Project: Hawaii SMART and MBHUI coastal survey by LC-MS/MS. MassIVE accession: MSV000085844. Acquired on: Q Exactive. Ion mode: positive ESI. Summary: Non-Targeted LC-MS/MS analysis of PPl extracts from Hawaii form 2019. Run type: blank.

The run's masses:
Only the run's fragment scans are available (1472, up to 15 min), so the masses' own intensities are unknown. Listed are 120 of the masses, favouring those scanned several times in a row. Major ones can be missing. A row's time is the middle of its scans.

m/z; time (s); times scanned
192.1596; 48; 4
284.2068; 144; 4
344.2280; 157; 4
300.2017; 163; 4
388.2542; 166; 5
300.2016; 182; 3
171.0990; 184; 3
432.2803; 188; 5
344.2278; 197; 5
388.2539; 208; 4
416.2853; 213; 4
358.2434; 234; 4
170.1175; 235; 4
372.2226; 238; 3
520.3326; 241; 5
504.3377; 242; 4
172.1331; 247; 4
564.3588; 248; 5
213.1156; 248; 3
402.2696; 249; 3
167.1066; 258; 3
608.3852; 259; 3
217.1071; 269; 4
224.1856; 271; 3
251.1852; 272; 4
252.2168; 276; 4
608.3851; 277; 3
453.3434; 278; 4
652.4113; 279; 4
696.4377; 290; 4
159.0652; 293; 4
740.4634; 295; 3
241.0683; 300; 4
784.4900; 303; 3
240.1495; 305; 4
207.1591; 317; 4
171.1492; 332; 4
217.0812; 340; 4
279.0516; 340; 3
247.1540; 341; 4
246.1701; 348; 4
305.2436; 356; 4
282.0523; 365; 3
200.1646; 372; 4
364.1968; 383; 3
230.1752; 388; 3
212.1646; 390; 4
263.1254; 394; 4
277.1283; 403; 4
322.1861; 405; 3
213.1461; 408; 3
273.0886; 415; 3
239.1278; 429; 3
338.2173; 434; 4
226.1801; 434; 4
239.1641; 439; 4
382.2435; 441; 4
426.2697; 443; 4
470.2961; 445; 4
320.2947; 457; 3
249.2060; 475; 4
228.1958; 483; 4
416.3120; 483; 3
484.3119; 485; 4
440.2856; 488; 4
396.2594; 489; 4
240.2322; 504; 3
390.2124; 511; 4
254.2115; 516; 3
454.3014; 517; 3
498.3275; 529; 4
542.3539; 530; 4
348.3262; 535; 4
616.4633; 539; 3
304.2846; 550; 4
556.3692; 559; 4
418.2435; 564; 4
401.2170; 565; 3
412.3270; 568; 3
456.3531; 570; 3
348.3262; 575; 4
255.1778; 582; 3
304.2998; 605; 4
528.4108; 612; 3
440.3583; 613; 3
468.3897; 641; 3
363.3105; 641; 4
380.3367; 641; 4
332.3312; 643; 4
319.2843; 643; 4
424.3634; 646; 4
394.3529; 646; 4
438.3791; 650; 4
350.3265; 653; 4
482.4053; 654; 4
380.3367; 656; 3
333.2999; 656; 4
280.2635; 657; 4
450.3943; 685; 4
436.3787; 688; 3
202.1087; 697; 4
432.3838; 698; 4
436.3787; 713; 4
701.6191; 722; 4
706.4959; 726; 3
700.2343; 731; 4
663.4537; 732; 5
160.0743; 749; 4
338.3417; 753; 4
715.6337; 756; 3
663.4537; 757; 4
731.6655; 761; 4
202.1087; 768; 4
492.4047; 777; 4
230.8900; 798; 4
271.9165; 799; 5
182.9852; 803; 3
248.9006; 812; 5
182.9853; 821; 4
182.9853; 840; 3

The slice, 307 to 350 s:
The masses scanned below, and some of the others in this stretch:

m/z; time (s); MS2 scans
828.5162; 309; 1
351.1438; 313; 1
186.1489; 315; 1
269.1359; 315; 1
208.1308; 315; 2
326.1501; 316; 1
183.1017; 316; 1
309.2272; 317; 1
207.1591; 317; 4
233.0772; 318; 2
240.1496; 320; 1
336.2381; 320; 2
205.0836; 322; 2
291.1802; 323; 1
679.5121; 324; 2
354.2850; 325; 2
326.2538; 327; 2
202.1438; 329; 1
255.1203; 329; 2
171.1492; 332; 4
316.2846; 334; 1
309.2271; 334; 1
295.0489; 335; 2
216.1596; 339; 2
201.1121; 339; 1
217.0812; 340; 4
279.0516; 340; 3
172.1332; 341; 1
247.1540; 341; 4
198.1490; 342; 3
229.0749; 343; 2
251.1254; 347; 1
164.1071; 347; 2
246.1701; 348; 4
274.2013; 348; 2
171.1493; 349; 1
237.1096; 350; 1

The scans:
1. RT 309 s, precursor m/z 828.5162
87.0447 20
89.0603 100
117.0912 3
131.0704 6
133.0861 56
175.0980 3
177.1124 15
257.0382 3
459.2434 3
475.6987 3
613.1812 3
[M+NH4]+ of C36H74O19; best candidate, uncertain: OCCOCCOCCOCCOCCOCCOCCOCCOCCOCCOCCOCCOCCOCCOCCOCCOCCOCCO.
Annotated peaks: m/z 87.0447 C4H7O2+ | m/z 89.0603 C4H9O2+ | m/z 131.0704 C6H11O3+ | m/z 133.0861 C6H13O3+ | m/z 177.1124 C8H17O4+
Ranked candidates for C36H74O19 [M+NH4]+: OCCOCCOCCOCCOCCOCCOCCOCCOCCOCCOCCOCCOCCOCCOCCOCCOCCOCCO: 70% | not listed: 30%

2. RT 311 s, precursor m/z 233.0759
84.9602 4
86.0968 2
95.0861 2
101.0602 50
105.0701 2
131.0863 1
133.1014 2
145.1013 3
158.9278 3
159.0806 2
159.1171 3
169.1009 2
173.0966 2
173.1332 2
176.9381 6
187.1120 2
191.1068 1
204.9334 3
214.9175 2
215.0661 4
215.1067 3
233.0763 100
Low-mass fragments fit 145.1013 C11H13+, 101.0602 C5H9O2+.

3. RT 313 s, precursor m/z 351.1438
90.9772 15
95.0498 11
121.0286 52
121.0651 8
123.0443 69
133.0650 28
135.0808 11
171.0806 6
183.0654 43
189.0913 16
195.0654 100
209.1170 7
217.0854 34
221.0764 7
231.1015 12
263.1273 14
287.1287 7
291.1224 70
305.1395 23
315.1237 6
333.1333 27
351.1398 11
Likely formula C18H22O7 ([M+H]+, ion C18H23O7+).
Annotated peaks: m/z 95.0498 C6H7O+ | m/z 121.0286 C7H5O2+ | m/z 121.0651 C8H9O+ | m/z 123.0443 C7H7O2+ | m/z 133.0650 C9H9O+ | m/z 135.0808 C9H11O+ | m/z 171.0806 C12H11O+ | m/z 183.0654 C9H11O4+ | m/z 189.0913 C12H13O2+ | m/z 195.0654 C10H11O4+ | m/z 209.1170 C12H17O3+ | m/z 231.1015 C14H15O3+ | m/z 287.1287 C17H19O4+ (CH2O2 + H2O lost) | m/z 305.1395 C17H21O5+ (CH2O2 lost) | m/z 315.1237 C18H19O5+ (2 H2O lost)

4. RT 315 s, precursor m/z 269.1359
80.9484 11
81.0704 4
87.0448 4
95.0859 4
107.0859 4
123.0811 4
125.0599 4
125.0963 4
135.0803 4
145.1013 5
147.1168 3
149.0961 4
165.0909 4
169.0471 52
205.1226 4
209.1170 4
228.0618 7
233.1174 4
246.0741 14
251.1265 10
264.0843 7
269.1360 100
The ion is C12H22NaO5+. This ion alone may not settle the call.
Annotated peaks: m/z 81.0704 C6H9+ | m/z 87.0448 C4H7O2+ | m/z 95.0859 C7H11+ | m/z 107.0859 C8H11+ | m/z 123.0811 C8H11O+ | m/z 125.0599 C7H9O2+ | m/z 125.0963 C8H13O+ | m/z 135.0803 C9H11O+ | m/z 145.1013 C11H13+ | m/z 147.1168 C11H15+ | m/z 149.0961 C10H13O+ | m/z 165.0909 C10H13O2+ | m/z 169.0471 C6H10NaO4+ | m/z 209.1170 C12H17O3+ | m/z 251.1265 C12H20NaO4+ (H2O lost) | m/z 269.1360 precursor

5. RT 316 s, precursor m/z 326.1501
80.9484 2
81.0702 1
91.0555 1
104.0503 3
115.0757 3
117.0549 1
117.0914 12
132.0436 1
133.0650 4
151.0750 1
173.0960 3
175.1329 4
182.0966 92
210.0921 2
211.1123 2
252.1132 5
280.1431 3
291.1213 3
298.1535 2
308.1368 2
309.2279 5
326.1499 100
Best ion formula, uncertain: C18H20N3O3+.
Annotated peaks: m/z 117.0914 C6H13O2+ | m/z 182.0966 C13H12N+ | m/z 252.1132 C15H14N3O+ (C3H6O2 lost) | m/z 326.1499 precursor

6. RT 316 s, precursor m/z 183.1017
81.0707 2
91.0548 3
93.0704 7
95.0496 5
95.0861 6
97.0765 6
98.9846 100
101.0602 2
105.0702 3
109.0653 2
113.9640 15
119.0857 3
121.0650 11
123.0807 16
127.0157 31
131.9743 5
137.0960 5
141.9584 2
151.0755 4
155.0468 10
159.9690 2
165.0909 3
The ion is C10H15O3+. Some main peaks are unassigned, so the spectrum may be mixed.

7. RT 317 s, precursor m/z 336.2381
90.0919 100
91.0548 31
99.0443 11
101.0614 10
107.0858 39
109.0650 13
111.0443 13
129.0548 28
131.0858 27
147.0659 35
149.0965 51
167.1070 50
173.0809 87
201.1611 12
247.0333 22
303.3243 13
Best ion formula, uncertain: C16H34NO6+.
Annotated peaks: m/z 90.0919 C4H12NO+ | m/z 91.0548 C7H7+ | m/z 99.0443 C5H7O2+ | m/z 107.0858 C8H11+ | m/z 109.0650 C7H9O+ | m/z 111.0443 C6H7O2+ | m/z 129.0548 C6H9O3+ | m/z 131.0858 C10H11+ | m/z 147.0659 C6H11O4+ | m/z 149.0965 C10H13O+ | m/z 167.1070 C10H15O2+ | m/z 173.0809 C8H13O4+

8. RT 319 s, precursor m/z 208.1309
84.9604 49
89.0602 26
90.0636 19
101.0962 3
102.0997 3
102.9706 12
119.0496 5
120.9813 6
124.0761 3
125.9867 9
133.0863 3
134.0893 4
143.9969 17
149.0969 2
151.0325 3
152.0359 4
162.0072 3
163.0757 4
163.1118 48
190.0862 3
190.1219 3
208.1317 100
The ion is C10H19NNaO2+. This ion alone may not settle the call.

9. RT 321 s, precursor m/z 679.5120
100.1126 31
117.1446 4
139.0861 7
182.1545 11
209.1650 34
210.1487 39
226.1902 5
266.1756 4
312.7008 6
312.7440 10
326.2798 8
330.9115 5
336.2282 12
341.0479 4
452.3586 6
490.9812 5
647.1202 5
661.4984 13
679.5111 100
Tentatively O=C1CCCCC(=O)NCCCCCCNC(=O)CCCCC(=O)NCCCCCCNC(=O)CCCCC(=O)NCCCCCCN1 or a related isomer (C36H66N6O6, [M+H]+).
Annotated peaks: m/z 100.1126 C6H14N+ | m/z 182.1545 C11H20NO+ | m/z 209.1650 C12H21N2O+ | m/z 210.1487 C12H20NO2+ | m/z 266.1756 C15H24NO3+ | m/z 336.2282 C16H28N6O2+• | m/z 679.5111 precursor
Ranked candidates for C36H66N6O6 [M+H]+: O=C1CCCCC(=O)NCCCCCCNC(=O)CCCCC(=O)NCCCCCCNC(=O)CCCCC(=O)NCCCCCCN1: 35% | not listed: 65%

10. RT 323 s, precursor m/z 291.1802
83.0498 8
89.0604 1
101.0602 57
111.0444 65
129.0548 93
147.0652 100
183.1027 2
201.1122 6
Likely formula C14H26O6 ([M+H]+, ion C14H27O6+). Class: Fatty Acyls.
Annotated peaks: m/z 83.0498 C5H7O+ | m/z 101.0602 C5H9O2+ | m/z 111.0444 C6H7O2+ | m/z 129.0548 C6H9O3+ | m/z 147.0652 C6H11O4+ | m/z 201.1122 C10H17O4+ (C4H10O2 lost)

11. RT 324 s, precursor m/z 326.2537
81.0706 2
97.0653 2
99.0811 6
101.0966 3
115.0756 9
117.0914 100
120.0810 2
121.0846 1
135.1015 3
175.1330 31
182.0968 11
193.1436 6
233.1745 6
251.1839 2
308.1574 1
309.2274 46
Tentatively PPG (5), CC(O)COC(C)COC(C)COC(C)COC(C)CO or a related isomer (C15H32O6, [M+NH4]+).
Annotated peaks: m/z 99.0811 C6H11O+ | m/z 115.0756 C6H11O2+ | m/z 117.0914 C6H13O2+ | m/z 175.1330 C9H19O3+ | m/z 193.1436 C9H21O4+ | m/z 309.2274 C15H33O6+ (NH3 lost)
Ranked candidates for C15H32O6 [M+NH4]+: PPG (5), CC(O)COC(C)COC(C)COC(C)COC(C)CO: 33% | OCCCOCCCOCCCOCCCOCCCO: 22% | CC(O)COCC(C)OCC(C)OCC(C)OCC(C)O (in silico): 6% | CC(O)COC(C)COCC(C)OCC(C)OCC(C)O: 4% | CC(O)COCC(C)OC(C)COCC(C)OC(C)CO: 3% | not listed: 32%

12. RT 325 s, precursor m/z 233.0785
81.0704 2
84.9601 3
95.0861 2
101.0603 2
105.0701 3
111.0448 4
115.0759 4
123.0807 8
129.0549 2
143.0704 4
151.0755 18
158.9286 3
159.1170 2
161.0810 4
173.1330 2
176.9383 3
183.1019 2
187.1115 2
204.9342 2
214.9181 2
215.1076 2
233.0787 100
Likely formula C11H14O4 ([M+Na]+, ion C11H14NaO4+).
Annotated peaks: m/z 81.0704 C6H9+ | m/z 95.0861 C7H11+ | m/z 101.0603 C5H9O2+ | m/z 105.0701 C8H9+ | m/z 111.0448 C6H7O2+ | m/z 115.0759 C6H11O2+ | m/z 123.0807 C8H11O+ | m/z 129.0549 C6H9O3+ | m/z 143.0704 C7H11O3+ (C4H3NaO lost) | m/z 151.0755 C9H11O2+ (C2H3NaO2 lost) | m/z 161.0810 C7H13O4+ (C4HNa lost) | m/z 233.0787 precursor

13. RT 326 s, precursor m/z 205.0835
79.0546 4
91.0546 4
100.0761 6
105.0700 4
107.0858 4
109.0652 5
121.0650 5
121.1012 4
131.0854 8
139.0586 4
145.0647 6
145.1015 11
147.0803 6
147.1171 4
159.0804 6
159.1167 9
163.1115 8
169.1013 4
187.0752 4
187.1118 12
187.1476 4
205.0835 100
Best ion formula, uncertain: C10H14NaO3+.

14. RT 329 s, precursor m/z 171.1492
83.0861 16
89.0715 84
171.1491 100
Likely formula C9H18N2O ([M+H]+, ion C9H19N2O+).
Annotated peaks: m/z 83.0861 C6H11+ (C3H8N2O lost) | m/z 89.0715 C3H9N2O+ (C6H10 lost) | m/z 171.1491 precursor
Ranked candidates for C9H18N2O [M+H]+: 2-amino-N-cyclohexylpropanamide, CC(N)C(=O)NC1CCCCC1: 8% | 2-(methylamino)-N-(1-methylcyclopentyl)acetamide, CNCC(=O)NC1(C)CCCC1: 4% | 1-Cyclohexyl-3-ethylurea, CCNC(=O)NC1CCCCC1: 4% | not listed: 84%

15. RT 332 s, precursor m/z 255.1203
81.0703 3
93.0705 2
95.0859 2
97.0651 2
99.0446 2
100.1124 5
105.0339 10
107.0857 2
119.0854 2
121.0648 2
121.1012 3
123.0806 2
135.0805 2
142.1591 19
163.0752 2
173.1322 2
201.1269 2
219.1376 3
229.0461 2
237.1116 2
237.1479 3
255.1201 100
Neutral losses: H2O to 237.1116. Low-mass fragments fit 119.0854 C9H11+, 100.1124 C6H14N+, 99.0446 C5H7O2+, 97.0651 C6H9O+, 95.0859 C7H11+, 93.0705 C7H9+, 81.0703 C6H9+. Ranked ion formulas (unconfirmed): C9H23N2O2S2+, score 0.20.

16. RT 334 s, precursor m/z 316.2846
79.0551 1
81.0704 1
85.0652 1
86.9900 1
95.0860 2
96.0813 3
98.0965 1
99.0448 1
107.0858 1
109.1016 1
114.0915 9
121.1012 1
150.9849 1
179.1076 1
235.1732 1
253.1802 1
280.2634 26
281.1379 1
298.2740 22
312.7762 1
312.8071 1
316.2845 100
Likely formula C18H37NO3 ([M+H]+, ion C18H38NO3+).

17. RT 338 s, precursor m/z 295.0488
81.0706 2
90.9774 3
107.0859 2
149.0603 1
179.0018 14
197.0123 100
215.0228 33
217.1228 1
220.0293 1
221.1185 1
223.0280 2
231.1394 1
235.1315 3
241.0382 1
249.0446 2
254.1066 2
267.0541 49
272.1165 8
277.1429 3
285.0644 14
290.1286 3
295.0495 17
Likely metal adduct ion.

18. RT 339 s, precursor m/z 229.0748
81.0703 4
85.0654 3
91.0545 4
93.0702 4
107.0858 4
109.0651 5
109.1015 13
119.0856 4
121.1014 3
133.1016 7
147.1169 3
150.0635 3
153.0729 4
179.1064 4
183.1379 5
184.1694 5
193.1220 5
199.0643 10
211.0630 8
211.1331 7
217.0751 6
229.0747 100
Best ion formula, uncertain: C10H14ClN2O2+.
Annotated peaks: m/z 81.0703 C6H9+ | m/z 85.0654 C5H9O+ | m/z 91.0545 C7H7+ | m/z 93.0702 C7H9+ | m/z 107.0858 C8H11+ | m/z 109.0651 C7H9O+ | m/z 109.1015 C8H13+ | m/z 119.0856 C9H11+ | m/z 121.1014 C9H13+ | m/z 133.1016 C10H13+ (HClN2O2 lost) | m/z 199.0643 C9H12ClN2O+ (CH2O lost) | m/z 229.0747 precursor

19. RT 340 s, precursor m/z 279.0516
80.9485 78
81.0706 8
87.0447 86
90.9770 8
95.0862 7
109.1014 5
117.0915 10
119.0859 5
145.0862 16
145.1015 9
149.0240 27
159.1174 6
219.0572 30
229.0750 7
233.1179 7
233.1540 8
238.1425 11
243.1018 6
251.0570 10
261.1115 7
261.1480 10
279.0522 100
Neutral losses: CO to 251.0570. Low-mass fragments fit 145.0862 C7H13O3+, 119.0859 C9H11+, 109.1014 C8H13+, 87.0447 C4H7O2+.

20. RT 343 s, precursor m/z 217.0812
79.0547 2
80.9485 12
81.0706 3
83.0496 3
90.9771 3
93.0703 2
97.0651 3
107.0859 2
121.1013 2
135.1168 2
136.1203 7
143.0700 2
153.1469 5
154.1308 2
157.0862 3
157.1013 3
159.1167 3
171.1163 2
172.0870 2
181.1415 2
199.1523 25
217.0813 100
Low-mass fragments fit 157.1013 C12H13+, 83.0496 C5H7O+, 79.0547 C6H7+.

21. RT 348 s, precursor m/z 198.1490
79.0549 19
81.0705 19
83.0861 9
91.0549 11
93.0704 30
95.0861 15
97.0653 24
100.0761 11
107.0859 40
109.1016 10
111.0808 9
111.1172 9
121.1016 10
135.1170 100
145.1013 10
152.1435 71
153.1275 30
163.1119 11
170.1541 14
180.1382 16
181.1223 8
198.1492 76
The ion is C11H20NO2+.
Annotated peaks: m/z 79.0549 C6H7+ | m/z 81.0705 C6H9+ | m/z 83.0861 C6H11+ | m/z 91.0549 C7H7+ | m/z 93.0704 C7H9+ | m/z 95.0861 C7H11+ | m/z 97.0653 C6H9O+ | m/z 100.0761 C5H10NO+ (C6H10O lost) | m/z 107.0859 C8H11+ (C3H9NO2 lost) | m/z 109.1016 C8H13+ (C3H7NO2 lost) | m/z 111.0808 C7H11O+ (C4H9NO lost) | m/z 111.1172 C8H15+ (C3H5NO2 lost) | m/z 121.1016 C9H13+ (C2H7NO2 lost) | m/z 135.1170 C10H15+ (CH5NO2 lost) | m/z 145.1013 C11H13+ (2 H2O + NH3 lost) | m/z 152.1435 C10H18N+ (CH2O2 lost) | m/z 153.1275 C10H17O+ (CH3NO lost) | m/z 163.1119 C11H15O+ (H2O + NH3 lost) | m/z 170.1541 C10H20NO+ (CO lost) | m/z 180.1382 C11H18NO+ (H2O lost) | m/z 181.1223 C11H17O2+ (NH3 lost) | m/z 198.1492 precursor

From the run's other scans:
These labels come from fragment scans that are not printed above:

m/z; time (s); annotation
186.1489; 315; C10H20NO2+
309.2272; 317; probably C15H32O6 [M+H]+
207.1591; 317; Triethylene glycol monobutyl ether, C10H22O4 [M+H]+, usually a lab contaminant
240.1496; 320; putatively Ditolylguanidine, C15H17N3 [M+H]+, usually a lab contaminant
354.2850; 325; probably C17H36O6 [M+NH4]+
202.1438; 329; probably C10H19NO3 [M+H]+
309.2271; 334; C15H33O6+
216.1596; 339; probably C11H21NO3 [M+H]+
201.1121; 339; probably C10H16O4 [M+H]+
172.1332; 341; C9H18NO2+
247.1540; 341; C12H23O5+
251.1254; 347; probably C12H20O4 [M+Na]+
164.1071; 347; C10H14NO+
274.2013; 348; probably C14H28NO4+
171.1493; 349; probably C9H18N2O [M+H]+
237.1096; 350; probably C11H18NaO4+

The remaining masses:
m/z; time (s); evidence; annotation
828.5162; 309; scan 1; tentatively OCCOCCOCCOCCOCCOCCOCCOCCOCCOCCOCCOCCOCCOCCOCCOCCOCCOCCO, C36H74O19 [M+NH4]+, usually a lab contaminant
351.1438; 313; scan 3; probably C18H22O7 [M+H]+
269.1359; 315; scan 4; probably C12H22NaO5+
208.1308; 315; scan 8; probably C10H19NNaO2+
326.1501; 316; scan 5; tentatively C18H20N3O3+
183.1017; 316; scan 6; probably C10H15O3+ (the spectrum may be mixed)
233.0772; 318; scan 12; probably C11H14O4 [M+Na]+
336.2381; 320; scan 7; tentatively C16H34NO6+
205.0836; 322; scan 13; tentatively C10H14NaO3+
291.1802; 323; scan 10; probably C14H26O6 [M+H]+
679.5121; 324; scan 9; tentatively O=C1CCCCC(=O)NCCCCCCNC(=O)CCCCC(=O)NCCCCCCNC(=O)CCCCC(=O)NCCCCCCN1 or an isomer, C36H66N6O6 [M+H]+, usually a lab contaminant
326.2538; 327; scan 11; tentatively PPG (5) or an isomer, C15H32O6 [M+NH4]+, usually a lab contaminant
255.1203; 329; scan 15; unknown
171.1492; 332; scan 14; probably C9H18N2O [M+H]+
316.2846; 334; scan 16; probably C18H37NO3 [M+H]+
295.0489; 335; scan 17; probably a metal adduct ion
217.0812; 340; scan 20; unknown
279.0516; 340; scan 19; unknown
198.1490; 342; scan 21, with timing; probably [M+H-H2O]+ of the molecule that gives 216.1596 (C11H21NO3)
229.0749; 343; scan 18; tentatively C10H14ClN2O2+
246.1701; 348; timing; probably [M+NH4]+ of the molecule that gives 251.1254 (C12H20O4)

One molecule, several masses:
- At 339 s, 2 masses probably come from one molecule, C11H21NO3: 216.1596 [M+H]+ and 198.1490 [M+H-H2O]+.
- At 347 s, 2 masses probably come from one molecule, C12H20O4: 251.1254 [M+Na]+ and 246.1701 [M+NH4]+.